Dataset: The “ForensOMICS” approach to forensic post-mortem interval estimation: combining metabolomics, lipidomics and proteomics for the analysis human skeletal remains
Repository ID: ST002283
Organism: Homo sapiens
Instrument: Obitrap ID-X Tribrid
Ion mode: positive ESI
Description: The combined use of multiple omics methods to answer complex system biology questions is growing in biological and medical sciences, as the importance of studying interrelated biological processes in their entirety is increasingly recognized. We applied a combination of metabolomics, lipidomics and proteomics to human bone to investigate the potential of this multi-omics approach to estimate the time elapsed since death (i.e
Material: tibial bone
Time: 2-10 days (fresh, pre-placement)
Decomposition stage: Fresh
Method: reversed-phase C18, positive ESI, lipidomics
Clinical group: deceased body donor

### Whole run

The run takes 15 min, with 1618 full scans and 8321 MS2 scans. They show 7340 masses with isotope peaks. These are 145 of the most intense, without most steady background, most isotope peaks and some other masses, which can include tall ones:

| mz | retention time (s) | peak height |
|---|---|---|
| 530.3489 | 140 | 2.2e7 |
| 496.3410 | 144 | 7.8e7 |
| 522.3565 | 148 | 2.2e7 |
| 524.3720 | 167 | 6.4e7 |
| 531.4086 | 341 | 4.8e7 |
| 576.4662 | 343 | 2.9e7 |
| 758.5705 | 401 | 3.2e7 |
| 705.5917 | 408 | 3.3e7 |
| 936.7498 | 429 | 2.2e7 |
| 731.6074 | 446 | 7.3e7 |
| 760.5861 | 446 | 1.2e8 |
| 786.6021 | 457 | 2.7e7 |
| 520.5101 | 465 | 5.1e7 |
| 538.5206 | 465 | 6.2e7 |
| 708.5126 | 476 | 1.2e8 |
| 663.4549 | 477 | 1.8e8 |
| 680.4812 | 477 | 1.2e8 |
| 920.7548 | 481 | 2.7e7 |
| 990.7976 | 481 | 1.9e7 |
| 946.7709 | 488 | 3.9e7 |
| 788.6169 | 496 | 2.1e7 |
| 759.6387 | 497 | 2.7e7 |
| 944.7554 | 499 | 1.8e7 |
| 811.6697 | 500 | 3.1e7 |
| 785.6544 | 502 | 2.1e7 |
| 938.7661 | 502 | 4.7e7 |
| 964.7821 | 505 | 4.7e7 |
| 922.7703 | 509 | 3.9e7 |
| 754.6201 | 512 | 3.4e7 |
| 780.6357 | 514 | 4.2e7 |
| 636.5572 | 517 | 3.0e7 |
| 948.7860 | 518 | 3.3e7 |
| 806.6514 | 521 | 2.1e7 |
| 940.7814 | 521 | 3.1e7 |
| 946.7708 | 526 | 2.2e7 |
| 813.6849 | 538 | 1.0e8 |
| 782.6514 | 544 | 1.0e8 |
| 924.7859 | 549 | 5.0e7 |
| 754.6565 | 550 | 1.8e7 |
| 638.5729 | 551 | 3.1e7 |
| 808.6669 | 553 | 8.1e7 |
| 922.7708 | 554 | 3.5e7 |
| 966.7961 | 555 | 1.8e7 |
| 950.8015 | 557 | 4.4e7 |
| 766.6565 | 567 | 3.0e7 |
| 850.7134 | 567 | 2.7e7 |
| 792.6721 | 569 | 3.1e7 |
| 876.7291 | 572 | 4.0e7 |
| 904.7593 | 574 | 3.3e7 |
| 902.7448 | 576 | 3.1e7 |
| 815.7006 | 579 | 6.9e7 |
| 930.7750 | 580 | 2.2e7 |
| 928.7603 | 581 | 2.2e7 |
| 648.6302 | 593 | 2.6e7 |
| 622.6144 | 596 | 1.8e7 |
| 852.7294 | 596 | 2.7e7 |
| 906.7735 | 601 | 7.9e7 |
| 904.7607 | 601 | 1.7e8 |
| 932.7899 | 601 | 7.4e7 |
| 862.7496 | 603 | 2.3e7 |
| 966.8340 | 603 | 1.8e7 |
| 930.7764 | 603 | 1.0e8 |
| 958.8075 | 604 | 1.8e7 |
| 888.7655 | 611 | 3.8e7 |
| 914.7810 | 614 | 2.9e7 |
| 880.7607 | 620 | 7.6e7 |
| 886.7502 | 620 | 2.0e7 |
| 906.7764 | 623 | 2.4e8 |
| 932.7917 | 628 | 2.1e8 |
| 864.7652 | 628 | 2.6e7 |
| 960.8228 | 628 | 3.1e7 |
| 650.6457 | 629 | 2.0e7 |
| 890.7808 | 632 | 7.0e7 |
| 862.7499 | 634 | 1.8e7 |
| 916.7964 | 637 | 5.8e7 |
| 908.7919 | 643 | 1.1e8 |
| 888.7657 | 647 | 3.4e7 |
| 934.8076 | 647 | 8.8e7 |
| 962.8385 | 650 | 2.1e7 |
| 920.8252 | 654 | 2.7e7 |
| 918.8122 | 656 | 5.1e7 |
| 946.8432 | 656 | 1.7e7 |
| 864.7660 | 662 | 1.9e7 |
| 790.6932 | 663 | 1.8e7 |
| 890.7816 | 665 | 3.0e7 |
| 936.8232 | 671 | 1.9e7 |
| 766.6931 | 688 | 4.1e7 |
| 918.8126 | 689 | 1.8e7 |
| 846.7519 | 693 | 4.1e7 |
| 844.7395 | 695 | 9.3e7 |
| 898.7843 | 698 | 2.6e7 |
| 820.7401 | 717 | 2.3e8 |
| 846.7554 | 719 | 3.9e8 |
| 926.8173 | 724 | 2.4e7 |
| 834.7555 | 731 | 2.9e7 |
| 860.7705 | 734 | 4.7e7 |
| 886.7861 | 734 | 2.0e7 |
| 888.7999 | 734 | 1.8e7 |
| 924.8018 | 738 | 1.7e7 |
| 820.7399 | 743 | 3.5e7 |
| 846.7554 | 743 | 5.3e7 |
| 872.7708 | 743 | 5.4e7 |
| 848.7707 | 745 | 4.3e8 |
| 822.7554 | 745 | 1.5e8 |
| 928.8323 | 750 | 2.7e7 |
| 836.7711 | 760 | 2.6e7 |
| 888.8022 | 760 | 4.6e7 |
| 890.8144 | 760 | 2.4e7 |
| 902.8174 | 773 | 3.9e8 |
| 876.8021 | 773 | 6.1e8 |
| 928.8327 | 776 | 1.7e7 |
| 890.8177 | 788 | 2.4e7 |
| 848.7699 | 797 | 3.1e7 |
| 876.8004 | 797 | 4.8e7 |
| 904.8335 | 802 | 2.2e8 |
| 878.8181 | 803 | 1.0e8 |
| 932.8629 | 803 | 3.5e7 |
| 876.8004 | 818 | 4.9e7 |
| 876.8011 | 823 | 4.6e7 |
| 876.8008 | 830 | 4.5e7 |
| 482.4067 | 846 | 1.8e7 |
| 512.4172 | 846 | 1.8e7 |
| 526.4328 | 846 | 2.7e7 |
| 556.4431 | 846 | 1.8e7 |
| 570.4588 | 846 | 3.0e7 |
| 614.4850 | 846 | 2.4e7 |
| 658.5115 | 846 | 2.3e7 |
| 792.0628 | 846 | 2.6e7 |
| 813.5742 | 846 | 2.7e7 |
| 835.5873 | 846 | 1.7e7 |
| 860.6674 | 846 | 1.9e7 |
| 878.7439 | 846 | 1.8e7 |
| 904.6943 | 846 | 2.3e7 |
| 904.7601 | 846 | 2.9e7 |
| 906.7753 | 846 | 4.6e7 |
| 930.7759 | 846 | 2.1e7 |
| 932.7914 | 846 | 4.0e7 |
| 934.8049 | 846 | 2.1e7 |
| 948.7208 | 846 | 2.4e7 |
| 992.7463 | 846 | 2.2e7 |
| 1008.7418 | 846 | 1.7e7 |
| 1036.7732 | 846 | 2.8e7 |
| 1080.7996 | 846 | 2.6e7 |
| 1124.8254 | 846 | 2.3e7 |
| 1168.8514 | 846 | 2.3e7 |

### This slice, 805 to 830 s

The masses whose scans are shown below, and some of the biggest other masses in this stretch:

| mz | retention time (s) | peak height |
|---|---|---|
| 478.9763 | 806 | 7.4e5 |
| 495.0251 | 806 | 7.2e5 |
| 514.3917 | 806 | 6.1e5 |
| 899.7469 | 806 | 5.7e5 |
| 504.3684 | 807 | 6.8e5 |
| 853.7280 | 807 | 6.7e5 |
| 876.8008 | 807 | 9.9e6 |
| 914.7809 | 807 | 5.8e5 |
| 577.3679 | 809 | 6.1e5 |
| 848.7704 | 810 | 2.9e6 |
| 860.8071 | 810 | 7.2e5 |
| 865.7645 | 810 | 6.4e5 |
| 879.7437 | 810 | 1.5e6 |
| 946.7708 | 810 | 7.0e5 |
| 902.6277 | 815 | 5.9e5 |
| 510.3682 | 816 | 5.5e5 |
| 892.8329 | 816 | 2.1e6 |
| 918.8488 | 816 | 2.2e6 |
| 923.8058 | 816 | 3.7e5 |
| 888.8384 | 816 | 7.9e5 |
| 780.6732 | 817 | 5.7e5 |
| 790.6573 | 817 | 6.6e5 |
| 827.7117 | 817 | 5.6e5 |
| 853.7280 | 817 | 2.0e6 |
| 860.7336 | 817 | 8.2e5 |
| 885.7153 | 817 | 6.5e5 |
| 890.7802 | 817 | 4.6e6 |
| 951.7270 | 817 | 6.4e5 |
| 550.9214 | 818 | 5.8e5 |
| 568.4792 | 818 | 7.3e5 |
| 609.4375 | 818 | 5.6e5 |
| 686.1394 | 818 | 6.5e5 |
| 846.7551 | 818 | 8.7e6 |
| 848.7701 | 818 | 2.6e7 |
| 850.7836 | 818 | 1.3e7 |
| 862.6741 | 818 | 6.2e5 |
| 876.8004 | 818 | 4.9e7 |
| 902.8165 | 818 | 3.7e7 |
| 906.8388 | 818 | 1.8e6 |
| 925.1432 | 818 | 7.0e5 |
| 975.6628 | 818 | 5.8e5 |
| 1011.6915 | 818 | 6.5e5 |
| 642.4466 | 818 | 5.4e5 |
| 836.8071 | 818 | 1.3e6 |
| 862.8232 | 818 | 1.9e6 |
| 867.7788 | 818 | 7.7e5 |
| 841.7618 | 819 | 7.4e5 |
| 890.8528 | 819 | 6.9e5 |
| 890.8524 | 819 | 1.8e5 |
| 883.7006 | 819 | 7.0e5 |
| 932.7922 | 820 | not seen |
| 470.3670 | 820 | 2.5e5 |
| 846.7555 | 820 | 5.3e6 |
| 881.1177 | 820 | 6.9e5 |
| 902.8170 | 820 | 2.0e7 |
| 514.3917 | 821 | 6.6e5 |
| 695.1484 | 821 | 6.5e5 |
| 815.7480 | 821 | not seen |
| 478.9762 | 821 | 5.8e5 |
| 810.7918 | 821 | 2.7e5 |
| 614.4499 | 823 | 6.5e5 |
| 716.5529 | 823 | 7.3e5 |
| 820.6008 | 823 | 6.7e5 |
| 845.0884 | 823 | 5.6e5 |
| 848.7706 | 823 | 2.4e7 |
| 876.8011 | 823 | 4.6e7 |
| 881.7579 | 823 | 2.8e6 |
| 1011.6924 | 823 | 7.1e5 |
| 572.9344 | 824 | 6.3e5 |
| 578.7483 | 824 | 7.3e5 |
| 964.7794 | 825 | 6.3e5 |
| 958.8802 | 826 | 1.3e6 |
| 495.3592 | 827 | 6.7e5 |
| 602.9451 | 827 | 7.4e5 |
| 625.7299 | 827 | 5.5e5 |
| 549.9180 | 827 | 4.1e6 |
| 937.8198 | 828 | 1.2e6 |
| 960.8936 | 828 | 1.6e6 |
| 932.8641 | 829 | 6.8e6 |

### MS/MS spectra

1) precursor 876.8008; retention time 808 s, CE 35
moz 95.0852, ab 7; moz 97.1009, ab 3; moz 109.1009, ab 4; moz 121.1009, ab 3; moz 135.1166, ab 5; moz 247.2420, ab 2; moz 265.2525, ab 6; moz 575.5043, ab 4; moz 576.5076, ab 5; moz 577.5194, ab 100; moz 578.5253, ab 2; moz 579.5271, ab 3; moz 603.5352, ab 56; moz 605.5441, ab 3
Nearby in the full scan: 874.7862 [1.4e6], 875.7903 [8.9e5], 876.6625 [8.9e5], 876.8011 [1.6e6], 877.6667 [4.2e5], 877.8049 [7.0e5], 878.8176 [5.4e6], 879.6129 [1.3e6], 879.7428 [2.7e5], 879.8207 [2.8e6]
triacylglycerol; TG 52:2; C55H102O6; [M+NH4]+.
Peak assignments: 603.5352: C39H71O4+ | 577.5194: C37H69O4+ | 575.5043: C37H67O4+ | 265.2525: C18H33O+ | 109.1009: C8H13+ | 95.0852: C7H11+

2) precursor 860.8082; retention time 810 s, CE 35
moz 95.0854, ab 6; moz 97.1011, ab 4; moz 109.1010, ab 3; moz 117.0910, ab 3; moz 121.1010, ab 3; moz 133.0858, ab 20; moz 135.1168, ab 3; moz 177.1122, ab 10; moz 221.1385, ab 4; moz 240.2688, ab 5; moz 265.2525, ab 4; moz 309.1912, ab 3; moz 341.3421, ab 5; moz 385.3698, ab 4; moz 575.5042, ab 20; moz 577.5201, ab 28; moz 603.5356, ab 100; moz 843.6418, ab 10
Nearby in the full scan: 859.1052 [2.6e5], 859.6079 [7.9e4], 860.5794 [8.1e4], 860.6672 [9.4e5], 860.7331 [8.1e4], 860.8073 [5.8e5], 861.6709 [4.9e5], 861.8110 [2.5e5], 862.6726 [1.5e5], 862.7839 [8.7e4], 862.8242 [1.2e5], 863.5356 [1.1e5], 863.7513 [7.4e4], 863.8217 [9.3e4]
C55H106NO5+; most likely C55H102O5 as [M+NH4]+. No structure assigned. (p = 0.96).
Peak assignments: 603.5356: C39H71O4+ | 577.5201: C37H69O4+ | 575.5042: C37H67O4+ | 341.3421: C22H45O2+ | 265.2525: C18H33O+ | 240.2688: C16H34N+ | 95.0854: C7H11+

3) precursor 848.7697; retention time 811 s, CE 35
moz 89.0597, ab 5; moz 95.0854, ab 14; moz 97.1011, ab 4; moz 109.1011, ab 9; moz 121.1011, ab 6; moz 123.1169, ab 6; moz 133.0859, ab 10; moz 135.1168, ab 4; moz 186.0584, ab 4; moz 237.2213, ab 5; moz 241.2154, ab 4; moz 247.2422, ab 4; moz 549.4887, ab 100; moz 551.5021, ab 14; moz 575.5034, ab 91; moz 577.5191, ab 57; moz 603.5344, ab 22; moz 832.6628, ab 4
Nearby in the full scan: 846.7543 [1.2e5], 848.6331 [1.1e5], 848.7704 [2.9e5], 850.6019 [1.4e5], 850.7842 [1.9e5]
Lipid: TG 50:2 (C53H98O6, [M+NH4]+).
Peak assignments: 603.5344: C39H71O4+ | 577.5191: C37H69O4+ | 575.5034: C37H67O4+ | 551.5021: C35H67O4+ | 549.4887: C35H65O4+ | 247.2422: C18H31+ | 237.2213: C16H29O+ | 123.1169: C9H15+ | 109.1011: C8H13+ | 97.1011: C7H13+ | 95.0854: C7H11+

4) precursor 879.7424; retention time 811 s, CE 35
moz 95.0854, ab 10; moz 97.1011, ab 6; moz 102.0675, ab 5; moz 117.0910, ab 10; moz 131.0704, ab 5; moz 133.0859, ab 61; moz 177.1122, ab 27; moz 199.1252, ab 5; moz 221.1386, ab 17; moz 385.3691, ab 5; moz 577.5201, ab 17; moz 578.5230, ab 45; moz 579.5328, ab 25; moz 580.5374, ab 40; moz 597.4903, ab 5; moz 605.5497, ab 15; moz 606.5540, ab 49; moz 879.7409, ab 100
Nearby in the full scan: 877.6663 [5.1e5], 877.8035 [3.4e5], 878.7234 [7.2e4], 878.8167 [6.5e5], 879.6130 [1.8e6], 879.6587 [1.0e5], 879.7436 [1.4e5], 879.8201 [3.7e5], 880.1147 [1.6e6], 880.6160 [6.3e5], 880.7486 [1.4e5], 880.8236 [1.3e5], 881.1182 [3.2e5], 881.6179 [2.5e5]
Ion formula probably C55H100NaO6+.
Peak assignments: 879.7409: precursor | 577.5201: C37H69O4+ | 131.0704: C6H11O3+ | 117.0910: C6H13O2+ | 97.1011: C7H13+ | 95.0854: C7H11+

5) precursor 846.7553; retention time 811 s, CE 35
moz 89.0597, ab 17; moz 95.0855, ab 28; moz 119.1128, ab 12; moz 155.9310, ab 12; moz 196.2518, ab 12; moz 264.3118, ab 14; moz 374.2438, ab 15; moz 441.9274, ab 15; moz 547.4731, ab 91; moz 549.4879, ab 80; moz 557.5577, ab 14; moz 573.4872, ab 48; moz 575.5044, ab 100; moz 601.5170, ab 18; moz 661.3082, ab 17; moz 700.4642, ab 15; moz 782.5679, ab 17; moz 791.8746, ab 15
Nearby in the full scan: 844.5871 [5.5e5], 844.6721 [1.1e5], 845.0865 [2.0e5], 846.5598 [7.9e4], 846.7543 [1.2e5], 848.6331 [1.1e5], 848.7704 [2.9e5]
Lipid: TG 50:3 (C53H96O6, [M+NH4]+).
Peak assignments: 601.5170: C39H69O4+ | 575.5044: C37H67O4+ | 573.4872: C37H65O4+ | 549.4879: C35H65O4+ | 547.4731: C35H63O4+ | 374.2438: C23H34O4+• | 95.0855: C7H11+

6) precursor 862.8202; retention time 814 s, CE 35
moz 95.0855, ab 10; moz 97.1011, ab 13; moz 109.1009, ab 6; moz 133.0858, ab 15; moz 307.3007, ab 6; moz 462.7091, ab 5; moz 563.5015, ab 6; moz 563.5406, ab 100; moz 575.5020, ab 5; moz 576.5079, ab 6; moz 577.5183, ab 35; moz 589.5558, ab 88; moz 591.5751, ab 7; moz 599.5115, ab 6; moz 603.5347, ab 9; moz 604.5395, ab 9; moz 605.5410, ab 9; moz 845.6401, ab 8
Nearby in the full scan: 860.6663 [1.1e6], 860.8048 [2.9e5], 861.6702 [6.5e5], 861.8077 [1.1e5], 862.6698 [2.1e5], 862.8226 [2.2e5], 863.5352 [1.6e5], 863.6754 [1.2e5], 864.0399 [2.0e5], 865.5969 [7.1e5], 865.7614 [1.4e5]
Ion formula probably C55H108NO5+.
Peak assignments: 589.5558: C39H73O3+ | 577.5183: C37H69O4+ | 563.5406: C37H71O3+ | 563.5015: C36H67O4+ | 307.3007: C21H39O+ | 109.1009: C8H13+ | 97.1011: C7H13+ | 95.0855: C7H11+

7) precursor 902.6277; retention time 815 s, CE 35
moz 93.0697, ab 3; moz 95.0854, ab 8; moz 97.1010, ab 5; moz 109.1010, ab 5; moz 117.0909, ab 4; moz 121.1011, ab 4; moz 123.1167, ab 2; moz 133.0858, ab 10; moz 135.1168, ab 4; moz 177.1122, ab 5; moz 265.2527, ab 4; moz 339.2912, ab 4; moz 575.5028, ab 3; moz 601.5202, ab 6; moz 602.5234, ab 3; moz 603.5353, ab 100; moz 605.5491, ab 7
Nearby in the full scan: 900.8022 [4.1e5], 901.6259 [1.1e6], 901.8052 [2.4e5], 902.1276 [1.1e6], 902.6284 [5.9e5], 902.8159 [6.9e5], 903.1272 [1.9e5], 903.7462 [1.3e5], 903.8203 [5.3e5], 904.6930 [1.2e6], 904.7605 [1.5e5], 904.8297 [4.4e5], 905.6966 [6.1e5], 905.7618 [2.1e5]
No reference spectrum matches. Formula: undetermined. Low-mass fragments fit 95.0854 C7H11+. The spectrum may be mixed.

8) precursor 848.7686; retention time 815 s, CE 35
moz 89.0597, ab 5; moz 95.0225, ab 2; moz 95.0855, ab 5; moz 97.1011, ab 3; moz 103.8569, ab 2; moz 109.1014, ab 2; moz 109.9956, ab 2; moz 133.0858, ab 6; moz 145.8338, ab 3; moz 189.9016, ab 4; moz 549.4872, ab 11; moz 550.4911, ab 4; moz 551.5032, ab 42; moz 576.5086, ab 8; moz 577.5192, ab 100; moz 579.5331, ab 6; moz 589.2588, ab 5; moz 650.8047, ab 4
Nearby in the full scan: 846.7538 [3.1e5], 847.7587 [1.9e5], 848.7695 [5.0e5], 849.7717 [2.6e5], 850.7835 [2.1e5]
Ion formula probably C53H102NO6+.
Peak assignments: 579.5331: C37H71O4+ | 577.5192: C37H69O4+ | 551.5032: C35H67O4+ | 549.4872: C35H65O4+ | 95.0855: C7H11+

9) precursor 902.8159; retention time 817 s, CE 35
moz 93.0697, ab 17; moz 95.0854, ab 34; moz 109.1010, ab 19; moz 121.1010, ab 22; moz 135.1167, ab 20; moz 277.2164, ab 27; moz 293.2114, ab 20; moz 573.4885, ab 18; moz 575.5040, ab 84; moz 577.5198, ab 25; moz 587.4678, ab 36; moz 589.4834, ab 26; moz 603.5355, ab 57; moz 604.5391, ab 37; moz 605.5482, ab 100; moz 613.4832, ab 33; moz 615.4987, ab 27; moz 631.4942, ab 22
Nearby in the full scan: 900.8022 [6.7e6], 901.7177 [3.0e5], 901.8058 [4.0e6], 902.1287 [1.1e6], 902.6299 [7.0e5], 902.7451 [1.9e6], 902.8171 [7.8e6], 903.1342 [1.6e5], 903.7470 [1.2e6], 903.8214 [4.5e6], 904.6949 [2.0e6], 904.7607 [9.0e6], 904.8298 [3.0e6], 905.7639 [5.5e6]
[M+NH4]+ of TG 54:3, C57H104O6 (rule-based lipid annotation).
Peak assignments: 605.5482: C39H73O4+ | 603.5355: C39H71O4+ | 589.4834: C37H65O5+ | 577.5198: C37H69O4+ | 575.5040: C37H67O4+ | 573.4885: C37H65O4+ | 293.2114: C18H29O3+ | 277.2164: C18H29O2+ | 109.1010: C8H13+ | 95.0854: C7H11+ | 93.0697: C7H9+

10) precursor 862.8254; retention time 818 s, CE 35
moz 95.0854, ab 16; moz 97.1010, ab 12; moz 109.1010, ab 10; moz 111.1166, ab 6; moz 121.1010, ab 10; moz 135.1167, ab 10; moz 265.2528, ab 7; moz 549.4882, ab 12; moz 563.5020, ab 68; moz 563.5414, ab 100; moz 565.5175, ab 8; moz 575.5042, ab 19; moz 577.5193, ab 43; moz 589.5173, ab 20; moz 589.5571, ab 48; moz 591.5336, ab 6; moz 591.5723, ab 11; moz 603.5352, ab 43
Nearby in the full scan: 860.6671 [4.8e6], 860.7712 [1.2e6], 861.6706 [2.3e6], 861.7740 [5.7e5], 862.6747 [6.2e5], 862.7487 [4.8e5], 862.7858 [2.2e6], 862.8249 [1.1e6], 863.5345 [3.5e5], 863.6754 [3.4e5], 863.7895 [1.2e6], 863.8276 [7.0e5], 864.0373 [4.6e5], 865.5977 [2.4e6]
Ion formula probably C55H108NO5+.
Peak assignments: 591.5723: C39H75O3+ | 591.5336: C38H71O4+ | 589.5571: C39H73O3+ | 577.5193: C37H69O4+ | 565.5175: C36H69O4+ | 563.5414: C37H71O3+ | 563.5020: C36H67O4+ | 549.4882: C35H65O4+ | 265.2528: C18H33O+ | 111.1166: C8H15+ | 109.1010: C8H13+ | 97.1010: C7H13+ | 95.0854: C7H11+

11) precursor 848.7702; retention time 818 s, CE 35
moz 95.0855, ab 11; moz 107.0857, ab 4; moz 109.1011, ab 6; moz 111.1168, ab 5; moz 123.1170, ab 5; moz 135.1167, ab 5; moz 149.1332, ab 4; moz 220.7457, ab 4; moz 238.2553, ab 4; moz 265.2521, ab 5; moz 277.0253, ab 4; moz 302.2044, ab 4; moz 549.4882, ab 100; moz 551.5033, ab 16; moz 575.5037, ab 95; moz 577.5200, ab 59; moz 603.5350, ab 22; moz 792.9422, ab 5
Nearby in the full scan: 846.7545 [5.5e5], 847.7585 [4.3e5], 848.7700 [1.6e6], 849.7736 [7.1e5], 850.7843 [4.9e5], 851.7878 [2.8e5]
Lipid: TG 50:2 (C53H98O6, [M+NH4]+).
Peak assignments: 603.5350: C39H71O4+ | 577.5200: C37H69O4+ | 575.5037: C37H67O4+ | 551.5033: C35H67O4+ | 549.4882: C35H65O4+ | 265.2521: C18H33O+ | 123.1170: C9H15+ | 111.1168: C8H15+ | 109.1011: C8H13+ | 95.0855: C7H11+

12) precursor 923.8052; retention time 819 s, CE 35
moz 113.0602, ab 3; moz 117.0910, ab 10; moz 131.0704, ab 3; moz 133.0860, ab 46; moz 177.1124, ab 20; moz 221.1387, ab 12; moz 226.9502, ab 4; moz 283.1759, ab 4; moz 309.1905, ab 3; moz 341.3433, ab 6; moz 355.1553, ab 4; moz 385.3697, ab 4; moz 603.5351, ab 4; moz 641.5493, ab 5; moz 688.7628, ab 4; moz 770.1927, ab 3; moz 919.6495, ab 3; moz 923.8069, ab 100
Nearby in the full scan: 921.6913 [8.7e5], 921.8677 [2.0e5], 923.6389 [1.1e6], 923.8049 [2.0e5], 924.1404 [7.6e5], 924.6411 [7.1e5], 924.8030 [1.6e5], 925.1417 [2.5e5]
Ion formula probably C58H108NaO6+. The spectrum may be mixed.
Peak assignments: 923.8069: precursor | 603.5351: C39H71O4+ | 131.0704: C6H11O3+ | 117.0910: C6H13O2+ | 113.0602: C6H9O2+

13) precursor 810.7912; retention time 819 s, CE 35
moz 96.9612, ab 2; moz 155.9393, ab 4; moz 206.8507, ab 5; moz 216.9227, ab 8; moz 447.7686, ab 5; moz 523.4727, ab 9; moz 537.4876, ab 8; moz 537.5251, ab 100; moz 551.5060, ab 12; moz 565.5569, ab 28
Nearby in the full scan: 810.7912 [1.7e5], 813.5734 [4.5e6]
Ion formula probably C51H104NO5+.
Peak assignments: 565.5569: C37H73O3+ | 537.5251: C35H69O3+

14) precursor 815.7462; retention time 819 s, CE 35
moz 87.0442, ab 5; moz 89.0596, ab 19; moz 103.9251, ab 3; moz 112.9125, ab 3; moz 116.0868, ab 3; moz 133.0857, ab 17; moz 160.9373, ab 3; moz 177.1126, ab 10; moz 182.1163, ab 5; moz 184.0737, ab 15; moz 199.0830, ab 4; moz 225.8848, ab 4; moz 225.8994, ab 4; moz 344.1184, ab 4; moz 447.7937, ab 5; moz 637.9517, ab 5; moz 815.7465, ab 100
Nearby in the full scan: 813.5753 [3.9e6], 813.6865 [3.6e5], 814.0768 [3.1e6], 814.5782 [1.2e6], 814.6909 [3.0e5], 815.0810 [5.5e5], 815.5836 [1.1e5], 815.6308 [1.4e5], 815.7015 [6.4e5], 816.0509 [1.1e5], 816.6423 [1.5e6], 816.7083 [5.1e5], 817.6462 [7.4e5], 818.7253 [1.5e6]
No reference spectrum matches. Formula: undetermined. Low-mass fragments fit 89.0596 C4H9O2+, 87.0442 C4H7O2+. Often a marker: 89.0596 (polyethylene glycol unit); isomers are possible.

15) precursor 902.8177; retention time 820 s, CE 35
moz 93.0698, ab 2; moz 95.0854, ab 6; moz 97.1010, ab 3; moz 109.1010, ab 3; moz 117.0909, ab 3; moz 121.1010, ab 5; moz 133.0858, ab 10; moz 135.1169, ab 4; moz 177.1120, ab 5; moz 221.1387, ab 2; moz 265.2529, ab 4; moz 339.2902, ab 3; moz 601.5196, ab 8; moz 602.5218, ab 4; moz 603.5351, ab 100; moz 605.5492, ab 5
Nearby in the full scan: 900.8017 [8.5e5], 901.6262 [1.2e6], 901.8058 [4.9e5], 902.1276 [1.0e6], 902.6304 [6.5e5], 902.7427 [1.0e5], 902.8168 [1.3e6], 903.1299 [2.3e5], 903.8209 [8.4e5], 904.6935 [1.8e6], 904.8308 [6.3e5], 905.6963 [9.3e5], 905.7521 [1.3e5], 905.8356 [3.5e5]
[M+NH4]+ of TG 54:3, C57H104O6 (rule-based lipid annotation).
Peak assignments: 605.5492: C39H73O4+ | 603.5351: C39H71O4+ | 601.5196: C39H69O4+ | 265.2529: C18H33O+ | 95.0854: C7H11+

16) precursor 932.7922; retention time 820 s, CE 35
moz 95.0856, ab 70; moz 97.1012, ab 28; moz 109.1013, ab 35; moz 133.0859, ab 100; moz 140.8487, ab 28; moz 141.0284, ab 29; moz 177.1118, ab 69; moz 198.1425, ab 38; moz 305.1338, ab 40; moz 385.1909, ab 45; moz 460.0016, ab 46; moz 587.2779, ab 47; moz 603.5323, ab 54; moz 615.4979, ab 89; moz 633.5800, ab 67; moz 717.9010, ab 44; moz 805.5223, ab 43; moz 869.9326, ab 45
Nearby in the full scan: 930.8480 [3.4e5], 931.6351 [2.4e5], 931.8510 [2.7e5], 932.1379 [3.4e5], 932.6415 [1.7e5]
Ion formula probably C57H106NO8+.
Peak assignments: 633.5800: C41H77O4+ | 615.4979: C39H67O5+ | 603.5323: C39H71O4+ | 109.1013: C8H13+ | 97.1012: C7H13+ | 95.0856: C7H11+

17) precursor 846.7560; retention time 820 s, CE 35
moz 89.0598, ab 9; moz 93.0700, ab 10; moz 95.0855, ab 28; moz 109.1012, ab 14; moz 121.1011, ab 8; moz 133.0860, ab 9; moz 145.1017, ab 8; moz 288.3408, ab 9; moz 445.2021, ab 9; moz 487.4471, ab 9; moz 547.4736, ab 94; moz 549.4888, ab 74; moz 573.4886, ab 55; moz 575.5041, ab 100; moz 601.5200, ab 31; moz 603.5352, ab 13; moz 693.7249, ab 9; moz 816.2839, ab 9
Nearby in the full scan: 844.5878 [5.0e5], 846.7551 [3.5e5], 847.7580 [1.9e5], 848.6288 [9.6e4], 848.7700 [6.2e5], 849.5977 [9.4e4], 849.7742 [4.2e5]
Level 3: TG 50:3 | C53H96O6 | [M+NH4]+.
Peak assignments: 693.7249: C50H93+ | 603.5352: C39H71O4+ | 601.5200: C39H69O4+ | 575.5041: C37H67O4+ | 573.4886: C37H65O4+ | 549.4888: C35H65O4+ | 547.4736: C35H63O4+ | 145.1017: C11H13+ | 109.1012: C8H13+ | 95.0855: C7H11+ | 93.0700: C7H9+

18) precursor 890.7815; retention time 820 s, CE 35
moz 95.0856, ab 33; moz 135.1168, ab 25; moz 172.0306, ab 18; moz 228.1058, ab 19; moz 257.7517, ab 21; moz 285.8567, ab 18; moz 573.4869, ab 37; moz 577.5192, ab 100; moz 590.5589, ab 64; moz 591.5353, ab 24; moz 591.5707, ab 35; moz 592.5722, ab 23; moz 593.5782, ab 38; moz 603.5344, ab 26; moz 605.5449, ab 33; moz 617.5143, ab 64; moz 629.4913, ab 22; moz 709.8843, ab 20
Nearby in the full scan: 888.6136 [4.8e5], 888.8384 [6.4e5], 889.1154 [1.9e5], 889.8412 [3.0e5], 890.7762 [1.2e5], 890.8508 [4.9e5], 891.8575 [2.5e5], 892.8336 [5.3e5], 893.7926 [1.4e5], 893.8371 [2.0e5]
C55H104NO7+; most likely C55H100O7 as [M+NH4]+. No structure assigned. A better scan would help confirm this. (p = 0.89) The spectrum may be mixed.
Peak assignments: 617.5143: C39H69O5+ | 603.5344: C39H71O4+ | 591.5707: C39H75O3+ | 591.5353: C38H71O4+ | 577.5192: C37H69O4+ | 573.4869: C37H65O4+ | 95.0856: C7H11+

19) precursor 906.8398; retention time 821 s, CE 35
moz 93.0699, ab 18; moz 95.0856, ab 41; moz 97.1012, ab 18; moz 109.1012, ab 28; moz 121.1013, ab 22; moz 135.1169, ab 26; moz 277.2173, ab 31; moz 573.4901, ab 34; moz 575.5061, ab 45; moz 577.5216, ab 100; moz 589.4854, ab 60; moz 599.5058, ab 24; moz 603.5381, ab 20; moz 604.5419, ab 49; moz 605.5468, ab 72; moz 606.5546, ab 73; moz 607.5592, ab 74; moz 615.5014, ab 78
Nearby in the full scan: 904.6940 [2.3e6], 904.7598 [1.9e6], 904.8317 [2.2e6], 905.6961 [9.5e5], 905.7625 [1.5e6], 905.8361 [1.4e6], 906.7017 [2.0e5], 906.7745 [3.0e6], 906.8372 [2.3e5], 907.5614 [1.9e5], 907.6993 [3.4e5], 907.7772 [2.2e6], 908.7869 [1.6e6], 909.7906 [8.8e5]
Ion formula C57H110NO6+; adduct and structure open. The selected precursor is its M+2 isotope peak. The spectrum may be mixed.

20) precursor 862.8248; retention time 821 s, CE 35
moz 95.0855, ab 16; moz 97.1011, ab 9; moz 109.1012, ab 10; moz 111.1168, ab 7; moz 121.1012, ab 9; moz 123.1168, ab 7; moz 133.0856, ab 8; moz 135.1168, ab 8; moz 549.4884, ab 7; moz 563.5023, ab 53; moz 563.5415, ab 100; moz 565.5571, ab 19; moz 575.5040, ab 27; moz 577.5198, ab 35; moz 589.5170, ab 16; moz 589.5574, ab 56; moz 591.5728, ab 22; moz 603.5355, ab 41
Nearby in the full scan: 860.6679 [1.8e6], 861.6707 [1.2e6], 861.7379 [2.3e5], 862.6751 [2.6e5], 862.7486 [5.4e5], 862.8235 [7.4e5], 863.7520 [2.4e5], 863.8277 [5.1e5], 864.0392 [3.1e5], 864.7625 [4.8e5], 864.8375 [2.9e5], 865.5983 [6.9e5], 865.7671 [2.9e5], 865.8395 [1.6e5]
Ion formula probably C55H108NO5+.
Peak assignments: 591.5728: C39H75O3+ | 589.5574: C39H73O3+ | 577.5198: C37H69O4+ | 565.5571: C37H73O3+ | 563.5415: C37H71O3+ | 563.5023: C36H67O4+ | 549.4884: C35H65O4+ | 123.1168: C9H15+ | 111.1168: C8H15+ | 109.1012: C8H13+ | 97.1011: C7H13+ | 95.0855: C7H11+

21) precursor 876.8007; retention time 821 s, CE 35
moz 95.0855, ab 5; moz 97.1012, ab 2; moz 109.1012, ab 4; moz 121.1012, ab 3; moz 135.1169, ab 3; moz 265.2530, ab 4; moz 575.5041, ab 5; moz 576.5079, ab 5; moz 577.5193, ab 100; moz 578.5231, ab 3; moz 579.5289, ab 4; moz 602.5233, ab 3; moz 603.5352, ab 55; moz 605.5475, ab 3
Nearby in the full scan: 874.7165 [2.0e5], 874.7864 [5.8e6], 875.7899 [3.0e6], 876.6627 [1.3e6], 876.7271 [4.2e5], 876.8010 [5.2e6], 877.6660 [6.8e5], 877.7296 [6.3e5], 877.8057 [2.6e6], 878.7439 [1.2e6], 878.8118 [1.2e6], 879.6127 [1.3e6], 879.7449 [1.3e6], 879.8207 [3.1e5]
[M+NH4]+ of TG 52:2, C55H102O6 (rule-based lipid annotation).
Peak assignments: 603.5352: C39H71O4+ | 577.5193: C37H69O4+ | 575.5041: C37H67O4+ | 265.2530: C18H33O+ | 95.0855: C7H11+

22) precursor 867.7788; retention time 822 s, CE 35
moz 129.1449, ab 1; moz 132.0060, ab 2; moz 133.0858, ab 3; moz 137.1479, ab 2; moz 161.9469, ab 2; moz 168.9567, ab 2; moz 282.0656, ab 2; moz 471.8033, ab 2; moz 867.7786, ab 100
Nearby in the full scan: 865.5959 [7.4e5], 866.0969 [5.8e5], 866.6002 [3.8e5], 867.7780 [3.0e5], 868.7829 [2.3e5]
Ion formula C55H104NaO5+; adduct and structure open. Another ion of the same compound would help confirm this.

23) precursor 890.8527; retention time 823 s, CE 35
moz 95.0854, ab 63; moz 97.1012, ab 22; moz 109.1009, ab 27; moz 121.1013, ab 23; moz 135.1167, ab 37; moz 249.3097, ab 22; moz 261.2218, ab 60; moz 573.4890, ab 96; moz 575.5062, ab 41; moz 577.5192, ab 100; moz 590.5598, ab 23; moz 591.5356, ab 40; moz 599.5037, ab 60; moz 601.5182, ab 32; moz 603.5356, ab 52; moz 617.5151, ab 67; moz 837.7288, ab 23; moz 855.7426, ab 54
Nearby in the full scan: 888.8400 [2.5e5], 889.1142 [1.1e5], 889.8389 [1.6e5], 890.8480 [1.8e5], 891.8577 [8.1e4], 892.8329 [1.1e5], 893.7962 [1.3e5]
Ion formula probably C57H112NO5+.

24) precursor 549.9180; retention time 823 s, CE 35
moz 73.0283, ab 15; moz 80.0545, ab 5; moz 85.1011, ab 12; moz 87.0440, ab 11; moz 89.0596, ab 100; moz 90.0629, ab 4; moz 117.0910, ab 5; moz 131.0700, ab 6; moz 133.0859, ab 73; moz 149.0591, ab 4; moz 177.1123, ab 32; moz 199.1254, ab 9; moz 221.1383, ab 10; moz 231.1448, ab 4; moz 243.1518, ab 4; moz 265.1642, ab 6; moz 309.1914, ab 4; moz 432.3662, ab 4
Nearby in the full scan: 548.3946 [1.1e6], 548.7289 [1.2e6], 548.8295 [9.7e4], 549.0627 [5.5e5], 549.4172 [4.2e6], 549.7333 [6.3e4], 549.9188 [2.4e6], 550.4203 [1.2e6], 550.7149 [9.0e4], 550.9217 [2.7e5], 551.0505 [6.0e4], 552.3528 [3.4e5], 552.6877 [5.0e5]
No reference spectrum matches. Formula: undetermined. Low-mass fragments fit 131.0700 C6H11O3+, 117.0910 C6H13O2+, 89.0596 C4H9O2+, 87.0440 C4H7O2+, 85.1011 C6H13+, 73.0283 C3H5O2+. Often a marker: 89.0596 (polyethylene glycol unit); isomers are possible. The spectrum may be mixed.

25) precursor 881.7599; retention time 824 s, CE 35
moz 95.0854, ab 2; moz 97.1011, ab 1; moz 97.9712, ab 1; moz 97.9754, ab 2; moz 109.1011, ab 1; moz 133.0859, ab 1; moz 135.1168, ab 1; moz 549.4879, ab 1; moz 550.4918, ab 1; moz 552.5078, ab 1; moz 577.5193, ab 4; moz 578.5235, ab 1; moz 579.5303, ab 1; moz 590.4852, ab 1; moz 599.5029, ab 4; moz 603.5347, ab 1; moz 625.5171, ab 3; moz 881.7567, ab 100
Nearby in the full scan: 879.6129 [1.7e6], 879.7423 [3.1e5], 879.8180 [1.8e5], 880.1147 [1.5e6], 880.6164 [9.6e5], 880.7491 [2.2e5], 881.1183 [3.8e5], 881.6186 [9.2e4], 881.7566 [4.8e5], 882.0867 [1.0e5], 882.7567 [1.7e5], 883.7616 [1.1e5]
Ion formula probably C55H102NaO6+.
Peak assignments: 881.7567: precursor | 625.5171: C39H70NaO4+ | 603.5347: C39H71O4+ | 579.5303: C35H72NaO4+ | 577.5193: C37H69O4+ | 549.4879: C35H65O4+ | 109.1011: C8H13+ | 97.1011: C7H13+ | 95.0854: C7H11+

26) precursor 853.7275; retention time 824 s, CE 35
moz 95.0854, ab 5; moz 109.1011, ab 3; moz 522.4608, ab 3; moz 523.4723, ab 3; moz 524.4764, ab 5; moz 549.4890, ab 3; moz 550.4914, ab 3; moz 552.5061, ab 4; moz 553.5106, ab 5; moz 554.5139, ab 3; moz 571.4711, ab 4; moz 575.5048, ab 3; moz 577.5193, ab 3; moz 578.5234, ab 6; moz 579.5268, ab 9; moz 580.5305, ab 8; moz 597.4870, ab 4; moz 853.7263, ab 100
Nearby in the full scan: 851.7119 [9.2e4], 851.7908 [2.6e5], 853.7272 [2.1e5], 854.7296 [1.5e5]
Ion formula C53H98NaO6+; adduct and structure open. Another ion of the same compound would help confirm this. (p = 0.97).
Peak assignments: 853.7263: precursor | 597.4870: C37H66NaO4+ | 577.5193: C37H69O4+ | 575.5048: C37H67O4+ | 549.4890: C35H65O4+ | 523.4723: C33H63O4+ | 109.1011: C8H13+ | 95.0854: C7H11+

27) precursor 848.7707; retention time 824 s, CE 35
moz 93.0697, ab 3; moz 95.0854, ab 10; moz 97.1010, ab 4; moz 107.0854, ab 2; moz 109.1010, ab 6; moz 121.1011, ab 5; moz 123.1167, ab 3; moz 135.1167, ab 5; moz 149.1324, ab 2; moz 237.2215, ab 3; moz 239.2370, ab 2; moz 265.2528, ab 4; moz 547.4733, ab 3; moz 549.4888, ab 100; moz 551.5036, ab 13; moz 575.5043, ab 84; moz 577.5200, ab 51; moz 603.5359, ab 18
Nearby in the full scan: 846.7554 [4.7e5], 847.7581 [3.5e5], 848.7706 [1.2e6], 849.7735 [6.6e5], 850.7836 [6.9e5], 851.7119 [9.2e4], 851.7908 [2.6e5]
triacylglycerol; TG 50:2; C53H98O6; [M+NH4]+.
Peak assignments: 603.5359: C39H71O4+ | 577.5200: C37H69O4+ | 575.5043: C37H67O4+ | 551.5036: C35H67O4+ | 549.4888: C35H65O4+ | 265.2528: C18H33O+ | 109.1010: C8H13+ | 97.1010: C7H13+ | 95.0854: C7H11+

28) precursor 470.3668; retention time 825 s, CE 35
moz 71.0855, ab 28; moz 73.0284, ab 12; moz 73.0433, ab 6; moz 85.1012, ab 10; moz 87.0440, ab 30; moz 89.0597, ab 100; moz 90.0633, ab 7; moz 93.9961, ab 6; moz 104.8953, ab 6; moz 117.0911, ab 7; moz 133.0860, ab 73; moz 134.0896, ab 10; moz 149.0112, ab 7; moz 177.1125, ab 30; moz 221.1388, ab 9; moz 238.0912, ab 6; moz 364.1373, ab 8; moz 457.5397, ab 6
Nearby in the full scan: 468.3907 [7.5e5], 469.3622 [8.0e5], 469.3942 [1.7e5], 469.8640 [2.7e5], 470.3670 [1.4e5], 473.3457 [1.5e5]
Ion formula probably C23H52NO8+. (p = 0.65) The spectrum may be mixed.
Possible structures for C23H48O8 [M+NH4]+ (probability): CCCCCCCCCOCCOCCOCCOCCOCCOCCOCCO, p=0.30 | something else, p=0.70
Peak assignments: 221.1388: C10H21O5+ | 177.1125: C8H17O4+ | 117.0911: C6H13O2+ | 89.0597: C4H9O2+ | 87.0440: C4H7O2+ | 85.1012: C6H13+ | 73.0284: C3H5O2+ | 71.0855: C5H11+

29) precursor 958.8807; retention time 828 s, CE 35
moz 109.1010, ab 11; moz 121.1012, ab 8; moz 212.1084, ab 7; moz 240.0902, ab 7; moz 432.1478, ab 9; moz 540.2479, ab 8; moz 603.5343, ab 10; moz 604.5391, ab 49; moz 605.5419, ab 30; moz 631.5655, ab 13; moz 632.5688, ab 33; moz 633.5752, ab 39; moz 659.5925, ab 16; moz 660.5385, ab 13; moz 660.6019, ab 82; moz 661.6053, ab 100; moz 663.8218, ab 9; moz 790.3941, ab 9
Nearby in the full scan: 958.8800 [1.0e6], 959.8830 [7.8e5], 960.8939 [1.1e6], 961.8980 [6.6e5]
Ion formula C61H116NO6+; adduct and structure open.

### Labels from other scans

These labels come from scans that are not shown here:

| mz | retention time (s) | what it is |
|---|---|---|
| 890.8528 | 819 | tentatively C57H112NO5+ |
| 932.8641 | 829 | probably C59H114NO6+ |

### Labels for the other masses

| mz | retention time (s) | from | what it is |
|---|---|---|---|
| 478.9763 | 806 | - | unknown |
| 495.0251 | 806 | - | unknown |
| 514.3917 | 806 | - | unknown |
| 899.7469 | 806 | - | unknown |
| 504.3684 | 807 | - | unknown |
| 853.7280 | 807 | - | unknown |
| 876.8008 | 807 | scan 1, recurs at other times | TG 52:2, C55H102O6 [M+NH4]+ (perhaps background, or a peak's tail) |
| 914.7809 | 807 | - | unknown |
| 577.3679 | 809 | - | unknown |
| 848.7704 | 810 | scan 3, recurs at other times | TG 50:2, C53H98O6 [M+NH4]+ (perhaps background, or a peak's tail) |
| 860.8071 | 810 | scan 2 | probably C55H102O5 [M+NH4]+ |
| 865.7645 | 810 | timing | probably [M+Na]+ of the molecule that gives 860.8071 (C55H102O5) |
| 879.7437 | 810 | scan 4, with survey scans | probably an isotope peak of 878.7422, and not the ion that its scan alone suggests |
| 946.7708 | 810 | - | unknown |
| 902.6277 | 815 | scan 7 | unknown |
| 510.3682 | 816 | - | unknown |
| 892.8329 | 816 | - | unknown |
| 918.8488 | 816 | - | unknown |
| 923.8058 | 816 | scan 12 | tentatively C58H108NaO6+ (the spectrum may be mixed) |
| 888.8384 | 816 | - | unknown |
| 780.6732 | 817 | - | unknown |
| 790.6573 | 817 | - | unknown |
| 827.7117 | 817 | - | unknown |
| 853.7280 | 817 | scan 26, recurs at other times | probably C53H98NaO6+ (perhaps background, or a peak's tail) |
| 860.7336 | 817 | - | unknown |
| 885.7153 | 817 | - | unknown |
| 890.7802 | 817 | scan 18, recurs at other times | probably C55H100O7 [M+NH4]+ (the spectrum may be mixed) (perhaps background, or a peak's tail) |
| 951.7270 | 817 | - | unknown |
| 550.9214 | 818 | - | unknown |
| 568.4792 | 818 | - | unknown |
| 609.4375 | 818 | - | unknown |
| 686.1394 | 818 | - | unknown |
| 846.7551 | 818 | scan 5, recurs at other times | TG 50:3, C53H96O6 [M+NH4]+ (perhaps background, or a peak's tail) |
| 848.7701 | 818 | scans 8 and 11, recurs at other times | TG 50:2, C53H98O6 [M+NH4]+ (perhaps background, or a peak's tail) |
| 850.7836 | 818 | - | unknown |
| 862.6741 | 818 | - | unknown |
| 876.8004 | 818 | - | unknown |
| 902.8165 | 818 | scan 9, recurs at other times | TG 54:3, C57H104O6 [M+NH4]+ (perhaps background, or a peak's tail) |
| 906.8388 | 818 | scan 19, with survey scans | probably an isotope peak of 902.8165 |
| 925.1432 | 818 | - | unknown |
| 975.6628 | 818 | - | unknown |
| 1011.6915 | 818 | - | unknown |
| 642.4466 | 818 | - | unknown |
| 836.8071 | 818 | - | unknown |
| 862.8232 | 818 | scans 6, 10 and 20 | tentatively C55H108NO5+ |
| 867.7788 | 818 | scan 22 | probably C55H104NaO5+ |
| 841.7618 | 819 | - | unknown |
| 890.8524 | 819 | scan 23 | tentatively C57H112NO5+ |
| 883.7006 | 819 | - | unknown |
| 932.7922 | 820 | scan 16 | tentatively C57H106NO8+ (not in the survey scan, so doubtful) |
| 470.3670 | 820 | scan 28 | tentatively C23H52NO8+ (the spectrum may be mixed) |
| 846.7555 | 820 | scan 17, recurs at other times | TG 50:3, C53H96O6 [M+NH4]+ (perhaps background, or a peak's tail) |
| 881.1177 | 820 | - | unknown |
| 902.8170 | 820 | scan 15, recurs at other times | TG 54:3, C57H104O6 [M+NH4]+ (perhaps background, or a peak's tail) |
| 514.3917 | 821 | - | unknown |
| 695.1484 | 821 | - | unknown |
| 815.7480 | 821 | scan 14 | unknown |
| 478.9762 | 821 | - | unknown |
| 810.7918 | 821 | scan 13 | tentatively C51H104NO5+ |
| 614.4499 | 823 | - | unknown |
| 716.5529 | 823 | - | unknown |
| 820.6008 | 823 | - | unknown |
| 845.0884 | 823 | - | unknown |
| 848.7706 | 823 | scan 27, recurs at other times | TG 50:2, C53H98O6 [M+NH4]+ (perhaps background, or a peak's tail) |
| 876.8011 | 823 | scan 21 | TG 52:2, C55H102O6 [M+NH4]+ |
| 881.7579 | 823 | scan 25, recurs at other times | tentatively C55H102NaO6+ (perhaps background, or a peak's tail) |
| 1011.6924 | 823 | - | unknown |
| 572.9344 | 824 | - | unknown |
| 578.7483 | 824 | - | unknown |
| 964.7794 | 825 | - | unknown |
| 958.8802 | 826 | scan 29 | probably C61H116NO6+ |
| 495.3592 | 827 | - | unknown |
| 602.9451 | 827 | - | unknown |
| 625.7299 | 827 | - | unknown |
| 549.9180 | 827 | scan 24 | unknown |
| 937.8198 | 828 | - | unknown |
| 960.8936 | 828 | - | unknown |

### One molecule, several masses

- At 810 s, 2 masses probably come from one molecule, C55H102O5: 860.8071 [M+NH4]+ and 865.7645 [M+Na]+.